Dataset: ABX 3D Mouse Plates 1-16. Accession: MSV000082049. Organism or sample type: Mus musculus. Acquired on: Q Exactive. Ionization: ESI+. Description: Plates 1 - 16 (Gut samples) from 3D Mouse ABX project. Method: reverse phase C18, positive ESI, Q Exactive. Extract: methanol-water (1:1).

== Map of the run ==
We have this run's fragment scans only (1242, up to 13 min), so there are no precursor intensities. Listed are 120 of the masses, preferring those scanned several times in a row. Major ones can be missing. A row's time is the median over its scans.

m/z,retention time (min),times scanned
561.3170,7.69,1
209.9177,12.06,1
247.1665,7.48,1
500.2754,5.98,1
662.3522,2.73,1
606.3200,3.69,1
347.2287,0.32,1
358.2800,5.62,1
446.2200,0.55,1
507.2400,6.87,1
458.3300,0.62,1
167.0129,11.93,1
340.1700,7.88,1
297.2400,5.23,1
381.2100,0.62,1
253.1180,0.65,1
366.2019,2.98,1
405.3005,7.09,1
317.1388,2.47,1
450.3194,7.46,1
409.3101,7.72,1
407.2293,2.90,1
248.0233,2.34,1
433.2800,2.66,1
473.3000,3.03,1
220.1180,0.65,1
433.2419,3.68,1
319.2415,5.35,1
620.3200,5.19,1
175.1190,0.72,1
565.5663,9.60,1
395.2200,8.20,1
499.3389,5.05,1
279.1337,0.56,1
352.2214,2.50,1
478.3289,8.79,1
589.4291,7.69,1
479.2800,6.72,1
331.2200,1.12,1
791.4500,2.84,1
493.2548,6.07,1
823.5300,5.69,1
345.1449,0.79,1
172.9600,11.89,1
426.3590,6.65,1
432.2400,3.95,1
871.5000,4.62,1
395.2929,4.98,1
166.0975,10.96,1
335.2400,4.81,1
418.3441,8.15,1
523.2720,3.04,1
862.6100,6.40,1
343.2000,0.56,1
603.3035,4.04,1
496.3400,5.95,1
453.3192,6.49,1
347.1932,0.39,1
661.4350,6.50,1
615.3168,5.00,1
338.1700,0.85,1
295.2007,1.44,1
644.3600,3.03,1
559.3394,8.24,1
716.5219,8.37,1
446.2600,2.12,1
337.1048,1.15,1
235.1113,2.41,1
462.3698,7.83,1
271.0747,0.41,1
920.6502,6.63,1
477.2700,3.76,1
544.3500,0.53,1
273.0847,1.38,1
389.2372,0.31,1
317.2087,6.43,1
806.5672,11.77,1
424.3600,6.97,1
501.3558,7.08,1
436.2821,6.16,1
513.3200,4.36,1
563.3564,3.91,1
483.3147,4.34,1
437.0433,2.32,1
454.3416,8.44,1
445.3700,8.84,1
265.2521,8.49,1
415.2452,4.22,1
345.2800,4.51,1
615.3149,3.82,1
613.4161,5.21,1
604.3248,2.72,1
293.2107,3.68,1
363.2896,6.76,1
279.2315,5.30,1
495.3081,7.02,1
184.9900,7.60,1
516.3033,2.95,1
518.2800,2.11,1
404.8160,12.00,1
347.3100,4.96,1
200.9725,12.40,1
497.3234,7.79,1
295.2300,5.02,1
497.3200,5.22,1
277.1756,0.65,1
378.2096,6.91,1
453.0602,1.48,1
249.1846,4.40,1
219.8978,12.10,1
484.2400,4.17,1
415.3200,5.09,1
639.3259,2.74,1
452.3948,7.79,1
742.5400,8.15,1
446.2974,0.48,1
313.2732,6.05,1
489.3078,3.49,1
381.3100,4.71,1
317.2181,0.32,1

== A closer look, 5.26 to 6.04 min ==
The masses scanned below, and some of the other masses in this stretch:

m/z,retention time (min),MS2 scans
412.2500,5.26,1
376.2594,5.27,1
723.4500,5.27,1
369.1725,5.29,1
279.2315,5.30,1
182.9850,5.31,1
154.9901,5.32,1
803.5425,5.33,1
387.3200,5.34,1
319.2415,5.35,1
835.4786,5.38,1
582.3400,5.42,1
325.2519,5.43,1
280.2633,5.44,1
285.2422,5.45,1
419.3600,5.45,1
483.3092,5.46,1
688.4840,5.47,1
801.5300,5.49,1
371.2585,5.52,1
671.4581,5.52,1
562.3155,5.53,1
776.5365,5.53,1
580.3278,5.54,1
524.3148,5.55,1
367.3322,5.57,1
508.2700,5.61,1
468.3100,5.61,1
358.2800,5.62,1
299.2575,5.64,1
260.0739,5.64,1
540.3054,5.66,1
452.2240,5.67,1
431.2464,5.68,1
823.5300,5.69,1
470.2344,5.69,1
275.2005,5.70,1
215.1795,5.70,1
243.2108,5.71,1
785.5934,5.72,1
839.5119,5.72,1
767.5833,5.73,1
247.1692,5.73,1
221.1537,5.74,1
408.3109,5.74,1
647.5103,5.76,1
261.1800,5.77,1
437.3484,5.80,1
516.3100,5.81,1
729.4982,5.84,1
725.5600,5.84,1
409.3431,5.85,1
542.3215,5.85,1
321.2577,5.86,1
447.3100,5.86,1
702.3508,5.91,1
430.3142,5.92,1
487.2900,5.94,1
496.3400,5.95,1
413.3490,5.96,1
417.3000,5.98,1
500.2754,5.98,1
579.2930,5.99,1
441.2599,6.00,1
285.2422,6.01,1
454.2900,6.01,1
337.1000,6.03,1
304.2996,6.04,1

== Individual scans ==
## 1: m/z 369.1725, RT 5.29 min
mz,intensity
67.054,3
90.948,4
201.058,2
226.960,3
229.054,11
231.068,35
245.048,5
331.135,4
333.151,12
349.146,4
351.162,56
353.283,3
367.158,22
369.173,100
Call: Likely iron adduct ion: FeC18H33O4+. Confidence 0.64.

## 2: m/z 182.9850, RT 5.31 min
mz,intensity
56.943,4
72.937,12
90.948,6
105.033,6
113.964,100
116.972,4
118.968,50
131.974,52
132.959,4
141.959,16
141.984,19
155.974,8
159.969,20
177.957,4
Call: Reads as inorganic or metal-containing ion. Confidence 0.80.

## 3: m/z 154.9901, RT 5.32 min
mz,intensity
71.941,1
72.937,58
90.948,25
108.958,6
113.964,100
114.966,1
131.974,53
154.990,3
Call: Reads as inorganic or metal-containing ion. Confidence 0.80.

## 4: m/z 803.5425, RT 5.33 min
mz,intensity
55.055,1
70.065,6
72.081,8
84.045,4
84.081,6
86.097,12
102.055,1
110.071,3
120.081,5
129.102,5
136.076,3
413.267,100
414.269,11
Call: Fragments with one fitting formula: 86.097 C5H12N+, 84.081 C5H10N+, 72.081 C4H10N+, 70.065 C4H8N+. Formula: undetermined. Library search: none.

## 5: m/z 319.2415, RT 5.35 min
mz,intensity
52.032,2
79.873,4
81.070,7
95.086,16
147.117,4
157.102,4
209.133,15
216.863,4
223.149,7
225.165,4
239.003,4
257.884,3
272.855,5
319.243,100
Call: Best ion formula, uncertain: C24H31+. A better scan would help confirm this. Confidence 0.84.
Peak assignments:
- 81.070: C6H9+
- 95.086: C7H11+
- 147.117: C11H15+
- 157.102: C12H13+
- 209.133: C16H17+
- 223.149: C17H19+ (loss of C7H12)
- 319.243: C24H31+ (precursor)

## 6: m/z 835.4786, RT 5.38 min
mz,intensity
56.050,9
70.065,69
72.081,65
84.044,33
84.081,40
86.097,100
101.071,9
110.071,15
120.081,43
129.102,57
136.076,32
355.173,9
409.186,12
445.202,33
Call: Fragments with one fitting formula: 136.076 C8H10NO+, 120.081 C8H10N+, 110.071 C5H8N3+, 101.071 C4H9N2O+, 86.097 C5H12N+, 84.081 C5H10N+, 84.044 C4H6NO+, 72.081 C4H10N+, 70.065 C4H8N+, 56.050 C3H6N+. Formula: undetermined. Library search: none.

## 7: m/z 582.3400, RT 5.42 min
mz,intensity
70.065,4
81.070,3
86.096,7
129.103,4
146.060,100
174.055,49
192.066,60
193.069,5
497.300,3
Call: Best ion formula, uncertain: C34H48NO7+. Confidence 0.51.
Peak assignments:
- 86.096: C5H12N+
- 146.060: C9H8NO+
- 174.055: C10H8NO2+
- 192.066: C10H10NO3+

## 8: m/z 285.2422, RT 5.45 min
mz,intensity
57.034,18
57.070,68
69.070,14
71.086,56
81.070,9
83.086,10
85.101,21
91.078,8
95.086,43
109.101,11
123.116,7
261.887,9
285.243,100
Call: The ion is C17H33O3+. Confidence 1.00. Class: Glycerolipids.
Peak assignments:
- 57.034: C3H5O+
- 57.070: C4H9+
- 69.070: C5H9+
- 71.086: C5H11+
- 81.070: C6H9+
- 83.086: C6H11+
- 85.101: C6H13+
- 95.086: C7H11+
- 109.101: C8H13+
- 123.116: C9H15+
- 285.243: C17H33O3+ (precursor)

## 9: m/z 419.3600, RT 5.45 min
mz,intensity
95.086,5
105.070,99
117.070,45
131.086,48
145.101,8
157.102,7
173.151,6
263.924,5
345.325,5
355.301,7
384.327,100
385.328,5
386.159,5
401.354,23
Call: Fragments with one fitting formula: 157.102 C12H13+, 145.101 C11H13+, 131.086 C10H11+, 117.070 C9H9+, 105.070 C8H9+, 95.086 C7H11+. Formula: undetermined. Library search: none.

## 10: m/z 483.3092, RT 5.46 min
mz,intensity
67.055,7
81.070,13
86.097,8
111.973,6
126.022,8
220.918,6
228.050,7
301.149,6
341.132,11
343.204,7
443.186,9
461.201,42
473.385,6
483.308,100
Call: Fragments with one fitting formula: 86.097 C5H12N+, 81.070 C6H9+, 67.055 C5H7+. Formula: undetermined. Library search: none.

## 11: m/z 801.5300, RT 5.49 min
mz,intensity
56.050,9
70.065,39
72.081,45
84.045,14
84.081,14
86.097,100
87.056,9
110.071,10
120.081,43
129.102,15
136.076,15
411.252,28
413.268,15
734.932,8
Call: Fragments with one fitting formula: 136.076 C8H10NO+, 129.102 C6H13N2O+, 120.081 C8H10N+, 110.071 C5H8N3+, 87.056 C3H7N2O+, 86.097 C5H12N+, 84.081 C5H10N+, 84.045 C4H6NO+, 72.081 C4H10N+, 70.065 C4H8N+, 56.050 C3H6N+. Formula: undetermined. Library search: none.

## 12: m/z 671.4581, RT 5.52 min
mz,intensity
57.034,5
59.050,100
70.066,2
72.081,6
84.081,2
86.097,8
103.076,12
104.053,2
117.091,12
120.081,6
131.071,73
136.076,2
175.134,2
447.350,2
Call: The ion is C33H67O13+. This ion alone may not settle the call. Confidence 0.95.
Peak assignments:
- 57.034: C3H5O+
- 59.050: C3H7O+
- 103.076: C5H11O2+
- 117.091: C6H13O2+
- 131.071: C6H11O3+

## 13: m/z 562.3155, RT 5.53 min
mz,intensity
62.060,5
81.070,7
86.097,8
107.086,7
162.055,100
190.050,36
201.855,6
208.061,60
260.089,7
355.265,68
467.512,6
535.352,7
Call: Fragments with one fitting formula: 107.086 C8H11+, 86.097 C5H12N+, 81.070 C6H9+, 62.060 C2H8NO+. Ranked ion formulas (unconfirmed): C34H44NO6+, score 0.44; C27H49NO9P+, score 0.10. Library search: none.

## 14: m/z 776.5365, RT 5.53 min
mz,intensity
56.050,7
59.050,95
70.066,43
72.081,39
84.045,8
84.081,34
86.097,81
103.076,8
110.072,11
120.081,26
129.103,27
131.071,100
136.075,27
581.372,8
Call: Fragments with one fitting formula: 131.071 C6H11O3+, 129.103 C6H13N2O+, 120.081 C8H10N+, 110.072 C5H8N3+, 103.076 C5H11O2+, 86.097 C5H12N+, 84.081 C5H10N+, 84.045 C4H6NO+, 72.081 C4H10N+, 70.066 C4H8N+, 59.050 C3H7O+, 56.050 C3H6N+. Formula: undetermined. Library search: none.

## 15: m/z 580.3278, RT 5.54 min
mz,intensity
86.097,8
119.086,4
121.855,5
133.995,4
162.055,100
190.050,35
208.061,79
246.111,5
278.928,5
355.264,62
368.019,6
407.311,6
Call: Ranked ion formulas (unconfirmed): C34H46NO7+, score 0.59. Assuming C34H46NO7+: fragments: 355.264 C24H35O2+, 208.061 C10H10NO4+, 190.050 C10H8NO3+, 162.055 C9H8NO2+, 119.086 C9H11+, 86.097 C5H12N+. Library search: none.

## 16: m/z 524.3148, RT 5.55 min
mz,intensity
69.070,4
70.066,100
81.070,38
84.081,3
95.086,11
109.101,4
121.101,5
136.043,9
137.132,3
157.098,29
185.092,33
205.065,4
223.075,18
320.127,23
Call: C27H46N3O5S+; most likely C27H45N3O5S as [M+H]+. No structure assigned. Confidence 0.96.
Peak assignments:
- 69.070: C5H9+
- 70.066: C4H8N+
- 81.070: C6H9+
- 95.086: C7H11+
- 109.101: C8H13+
- 121.101: C9H13+
- 136.043: C4H10NO2S+
- 157.098: C7H13N2O2+
- 185.092: C8H13N2O3+
- 320.127: C12H22N3O5S+

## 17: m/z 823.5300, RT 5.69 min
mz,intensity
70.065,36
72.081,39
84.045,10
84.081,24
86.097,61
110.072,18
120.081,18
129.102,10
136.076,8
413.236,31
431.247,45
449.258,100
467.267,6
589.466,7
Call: Fragments with one fitting formula: 136.076 C8H10NO+, 129.102 C6H13N2O+, 120.081 C8H10N+, 86.097 C5H12N+, 84.081 C5H10N+, 84.045 C4H6NO+, 72.081 C4H10N+, 70.065 C4H8N+. Formula: undetermined. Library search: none.

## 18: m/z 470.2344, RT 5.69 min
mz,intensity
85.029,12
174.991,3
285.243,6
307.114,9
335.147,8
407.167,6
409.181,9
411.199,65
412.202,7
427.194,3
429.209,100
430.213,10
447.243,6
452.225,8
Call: Ranked ion formulas (unconfirmed): C18H36N3O11+, score 0.57. The first would be C18H35N3O11 as [M+H]+. Assuming C18H36N3O11+: fragment formulas: 452.225 C18H34N3O10+, 429.209 C16H33N2O11+, 411.199 C16H31N2O10+, 409.181 C16H29N2O10+, 407.167 C16H27N2O10+, 335.147 C13H23N2O8+, 307.114 C11H19N2O8+, 285.243 C17H33O3+, 85.029 C4H5O2+. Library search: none.

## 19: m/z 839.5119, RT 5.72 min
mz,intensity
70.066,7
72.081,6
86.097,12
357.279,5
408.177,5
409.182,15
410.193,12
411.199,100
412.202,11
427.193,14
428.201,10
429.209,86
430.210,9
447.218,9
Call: Fragments with one fitting formula: 86.097 C5H12N+, 72.081 C4H10N+, 70.066 C4H8N+. Formula: undetermined. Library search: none.

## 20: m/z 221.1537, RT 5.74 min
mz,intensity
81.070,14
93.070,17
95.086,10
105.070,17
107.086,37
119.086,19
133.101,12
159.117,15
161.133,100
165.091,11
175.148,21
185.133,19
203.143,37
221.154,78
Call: C14H21O2+; most likely C14H20O2 as [M+H]+. No structure assigned. Confidence 0.86.
Peak assignments:
- 81.070: C6H9+
- 93.070: C7H9+
- 95.086: C7H11+
- 105.070: C8H9+
- 107.086: C8H11+
- 119.086: C9H11+
- 133.101: C10H13+ (loss of C4H8O2)
- 159.117: C12H15+ (loss of C2H6O2)
- 161.133: C12H17+ (loss of C2H4O2)
- 165.091: C10H13O2+ (loss of C4H8)
- 175.148: C13H19+ (loss of CH2O2)
- 185.133: C14H17+ (loss of 2 H2O)
- 203.143: C14H19O+ (loss of H2O)
- 221.154: C14H21O2+ (precursor)

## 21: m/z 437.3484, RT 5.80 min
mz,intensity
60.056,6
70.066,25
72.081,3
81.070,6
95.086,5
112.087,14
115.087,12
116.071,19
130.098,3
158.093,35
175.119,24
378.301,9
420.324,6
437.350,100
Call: C24H45N4O3+; most likely C24H44N4O3 as [M+H]+. No structure assigned. Confidence 0.99. Class: Carboxylic acids and derivatives.
Peak assignments:
- 70.066: C4H8N+
- 72.081: C4H10N+
- 81.070: C6H9+
- 95.086: C7H11+
- 112.087: C5H10N3+
- 115.087: C5H11N2O+
- 116.071: C5H10NO2+
- 130.098: C5H12N3O+
- 158.093: C6H12N3O2+
- 175.119: C6H15N4O2+
- 378.301: C23H40NO3+ (loss of CH5N3)
- 420.324: C24H42N3O3+ (loss of NH3)
- 437.350: C24H45N4O3+ (precursor)

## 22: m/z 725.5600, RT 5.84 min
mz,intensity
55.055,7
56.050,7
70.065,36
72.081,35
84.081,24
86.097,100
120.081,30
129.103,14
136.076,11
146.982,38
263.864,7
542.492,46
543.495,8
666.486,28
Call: Mass differences fit C3H9N to 666.486. Fragments with one fitting formula: 136.076 C8H10NO+, 129.103 C6H13N2O+, 120.081 C8H10N+, 86.097 C5H12N+, 84.081 C5H10N+, 72.081 C4H10N+, 70.065 C4H8N+, 56.050 C3H6N+, 55.055 C4H7+. Formula: undetermined. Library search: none.

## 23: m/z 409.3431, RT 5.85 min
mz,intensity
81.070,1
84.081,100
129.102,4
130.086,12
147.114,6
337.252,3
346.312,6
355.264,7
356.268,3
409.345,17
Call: C24H45N2O3+; most likely C24H44N2O3 as [M+H]+. No structure assigned. Confidence 0.99. Class: Carboxylic acids and derivatives.
Peak assignments:
- 84.081: C5H10N+
- 129.102: C6H13N2O+
- 130.086: C6H12NO2+
- 147.114: C6H15N2O2+
- 346.312: C23H40NO+ (loss of CH5NO2)
- 409.345: C24H45N2O3+ (precursor)

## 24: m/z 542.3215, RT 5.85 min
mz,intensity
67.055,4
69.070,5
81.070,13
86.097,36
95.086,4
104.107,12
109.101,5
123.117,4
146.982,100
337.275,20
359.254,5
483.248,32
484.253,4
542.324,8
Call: C26H50NNaO7P+; most likely C26H50NO7P as [M+Na]+. No structure assigned. Confidence 0.96. Class: Glycerophospholipids.
Peak assignments:
- 67.055: C5H7+
- 69.070: C5H9+
- 81.070: C6H9+
- 86.097: C5H12N+
- 95.086: C7H11+
- 104.107: C5H14NO+
- 109.101: C8H13+
- 123.117: C9H15+
- 146.982: C2H5NaO4P+
- 337.275: C21H37O3+
- 483.248: C23H41NaO7P+ (loss of C3H9N)
- 542.324: C26H50NNaO7P+ (precursor)

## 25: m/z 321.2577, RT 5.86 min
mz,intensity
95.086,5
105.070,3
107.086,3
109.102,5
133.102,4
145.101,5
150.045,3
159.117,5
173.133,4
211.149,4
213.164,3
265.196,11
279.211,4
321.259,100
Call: Best ion formula, uncertain: C24H33+. Confidence 0.69.
Peak assignments:
- 95.086: C7H11+
- 105.070: C8H9+
- 107.086: C8H11+
- 109.102: C8H13+
- 133.102: C10H13+
- 145.101: C11H13+
- 159.117: C12H15+
- 173.133: C13H17+
- 211.149: C16H19+
- 213.164: C16H21+
- 265.196: C20H25+ (loss of C4H8)
- 279.211: C21H27+ (loss of C3H6)
- 321.259: C24H33+ (precursor)

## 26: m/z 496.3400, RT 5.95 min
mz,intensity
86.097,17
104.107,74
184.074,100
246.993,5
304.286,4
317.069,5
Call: Lipid: LPC 16:0 (C24H50NO7P, [M+H]+).
Peak assignments:
- 86.097: C5H12N+
- 104.107: C5H14NO+
- 184.074: C5H15NO4P+
- 304.286: C17H38NO3+

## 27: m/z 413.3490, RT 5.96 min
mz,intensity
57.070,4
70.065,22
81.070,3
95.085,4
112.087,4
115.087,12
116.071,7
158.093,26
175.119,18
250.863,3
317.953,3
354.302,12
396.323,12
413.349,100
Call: Tentative: C16:0 N-Acyl Arginine (C22H44N4O3, [M+H]+), CCCCCCCCCCCCCCCC(=O)NC(CCCNC(=N)N)C(=O)O, or a close isomer. The spectrum does not place double bonds or branches.
Peak assignments:
- 57.070: C4H9+
- 70.065: C4H8N+
- 81.070: C6H9+
- 95.085: C7H11+
- 112.087: C5H10N3+
- 115.087: C5H11N2O+
- 116.071: C5H10NO2+
- 158.093: C6H12N3O2+
- 175.119: C6H15N4O2+
- 354.302: C21H40NO3+ (loss of CH5N3)
- 396.323: C22H42N3O3+ (loss of NH3)
- 413.349: C22H45N4O3+ (precursor)

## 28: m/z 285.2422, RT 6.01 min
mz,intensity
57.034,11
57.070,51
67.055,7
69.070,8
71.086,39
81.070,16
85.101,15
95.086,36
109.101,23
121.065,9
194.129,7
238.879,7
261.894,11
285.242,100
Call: The ion is C17H33O3+. Confidence 1.00. Class: Glycerolipids.
Peak assignments:
- 57.034: C3H5O+
- 57.070: C4H9+
- 67.055: C5H7+
- 69.070: C5H9+
- 71.086: C5H11+
- 81.070: C6H9+
- 85.101: C6H13+
- 95.086: C7H11+
- 109.101: C8H13+
- 121.065: C8H9O+
- 285.242: C17H33O3+ (precursor)

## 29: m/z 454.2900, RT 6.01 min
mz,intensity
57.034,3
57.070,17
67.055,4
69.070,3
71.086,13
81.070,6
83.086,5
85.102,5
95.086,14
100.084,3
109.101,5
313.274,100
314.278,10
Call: The ion is C21H45NO7P+. Confidence 1.00. Class: Glycerophospholipids.
Peak assignments:
- 57.070: C4H9+
- 71.086: C5H11+
- 81.070: C6H9+
- 83.086: C6H11+
- 85.102: C6H13+
- 95.086: C7H11+
- 109.101: C8H13+
- 313.274: C19H37O3+

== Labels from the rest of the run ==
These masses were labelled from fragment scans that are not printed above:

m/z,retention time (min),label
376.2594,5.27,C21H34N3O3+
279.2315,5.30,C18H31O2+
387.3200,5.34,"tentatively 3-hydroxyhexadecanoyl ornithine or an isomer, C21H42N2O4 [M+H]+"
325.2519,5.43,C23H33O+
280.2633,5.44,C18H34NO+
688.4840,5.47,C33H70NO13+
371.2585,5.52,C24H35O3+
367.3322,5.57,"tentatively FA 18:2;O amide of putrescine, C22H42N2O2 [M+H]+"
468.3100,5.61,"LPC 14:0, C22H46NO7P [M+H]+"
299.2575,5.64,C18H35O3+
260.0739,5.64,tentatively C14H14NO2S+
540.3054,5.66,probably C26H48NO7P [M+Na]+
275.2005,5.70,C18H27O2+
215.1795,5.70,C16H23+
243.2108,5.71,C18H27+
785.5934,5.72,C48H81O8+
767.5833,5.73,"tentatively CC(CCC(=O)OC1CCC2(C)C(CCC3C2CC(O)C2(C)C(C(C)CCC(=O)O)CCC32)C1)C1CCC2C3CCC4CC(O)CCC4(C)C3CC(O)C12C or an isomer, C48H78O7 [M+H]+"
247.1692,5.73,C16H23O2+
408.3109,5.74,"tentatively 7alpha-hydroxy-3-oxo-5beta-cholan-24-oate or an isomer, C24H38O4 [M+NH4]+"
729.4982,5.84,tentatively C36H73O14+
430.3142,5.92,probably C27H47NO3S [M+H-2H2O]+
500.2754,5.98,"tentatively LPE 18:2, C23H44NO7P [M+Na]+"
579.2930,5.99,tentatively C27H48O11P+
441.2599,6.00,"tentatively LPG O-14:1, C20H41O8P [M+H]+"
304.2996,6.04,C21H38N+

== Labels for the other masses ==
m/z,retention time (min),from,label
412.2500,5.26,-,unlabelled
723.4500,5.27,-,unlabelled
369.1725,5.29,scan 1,probably an iron adduct ion
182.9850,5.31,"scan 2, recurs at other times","probably an inorganic or metal-containing ion (perhaps background, or a peak's tail)"
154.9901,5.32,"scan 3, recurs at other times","probably an inorganic or metal-containing ion (perhaps background, or a peak's tail)"
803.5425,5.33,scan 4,unlabelled
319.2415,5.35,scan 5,tentatively C24H31+
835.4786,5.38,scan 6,unlabelled
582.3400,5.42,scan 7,tentatively C34H48NO7+
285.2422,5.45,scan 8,C17H33O3+
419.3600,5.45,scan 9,unlabelled
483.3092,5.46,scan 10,unlabelled
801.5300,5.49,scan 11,unlabelled
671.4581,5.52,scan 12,probably C33H67O13+
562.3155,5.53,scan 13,unlabelled
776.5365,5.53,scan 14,unlabelled
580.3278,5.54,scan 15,unlabelled
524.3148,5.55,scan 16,probably C27H45N3O5S [M+H]+
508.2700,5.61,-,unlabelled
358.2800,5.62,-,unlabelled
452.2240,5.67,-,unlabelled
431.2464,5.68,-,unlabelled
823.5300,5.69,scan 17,unlabelled
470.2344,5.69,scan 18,unlabelled
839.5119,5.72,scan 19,unlabelled
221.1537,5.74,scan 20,probably C14H20O2 [M+H]+
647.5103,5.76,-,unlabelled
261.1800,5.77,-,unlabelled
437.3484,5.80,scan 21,probably C24H44N4O3 [M+H]+
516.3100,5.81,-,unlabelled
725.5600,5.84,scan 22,unlabelled
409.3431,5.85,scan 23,probably C24H44N2O3 [M+H]+
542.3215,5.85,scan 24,probably C26H50NO7P [M+Na]+
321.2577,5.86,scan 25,tentatively C24H33+
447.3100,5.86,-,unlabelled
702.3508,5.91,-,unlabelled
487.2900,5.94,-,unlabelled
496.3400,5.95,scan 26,"LPC 16:0, C24H50NO7P [M+H]+"
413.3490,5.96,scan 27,"tentatively C16:0 N-Acyl Arginine or an isomer, C22H44N4O3 [M+H]+"
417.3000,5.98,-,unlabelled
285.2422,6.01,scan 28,C17H33O3+
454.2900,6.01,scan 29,C21H45NO7P+
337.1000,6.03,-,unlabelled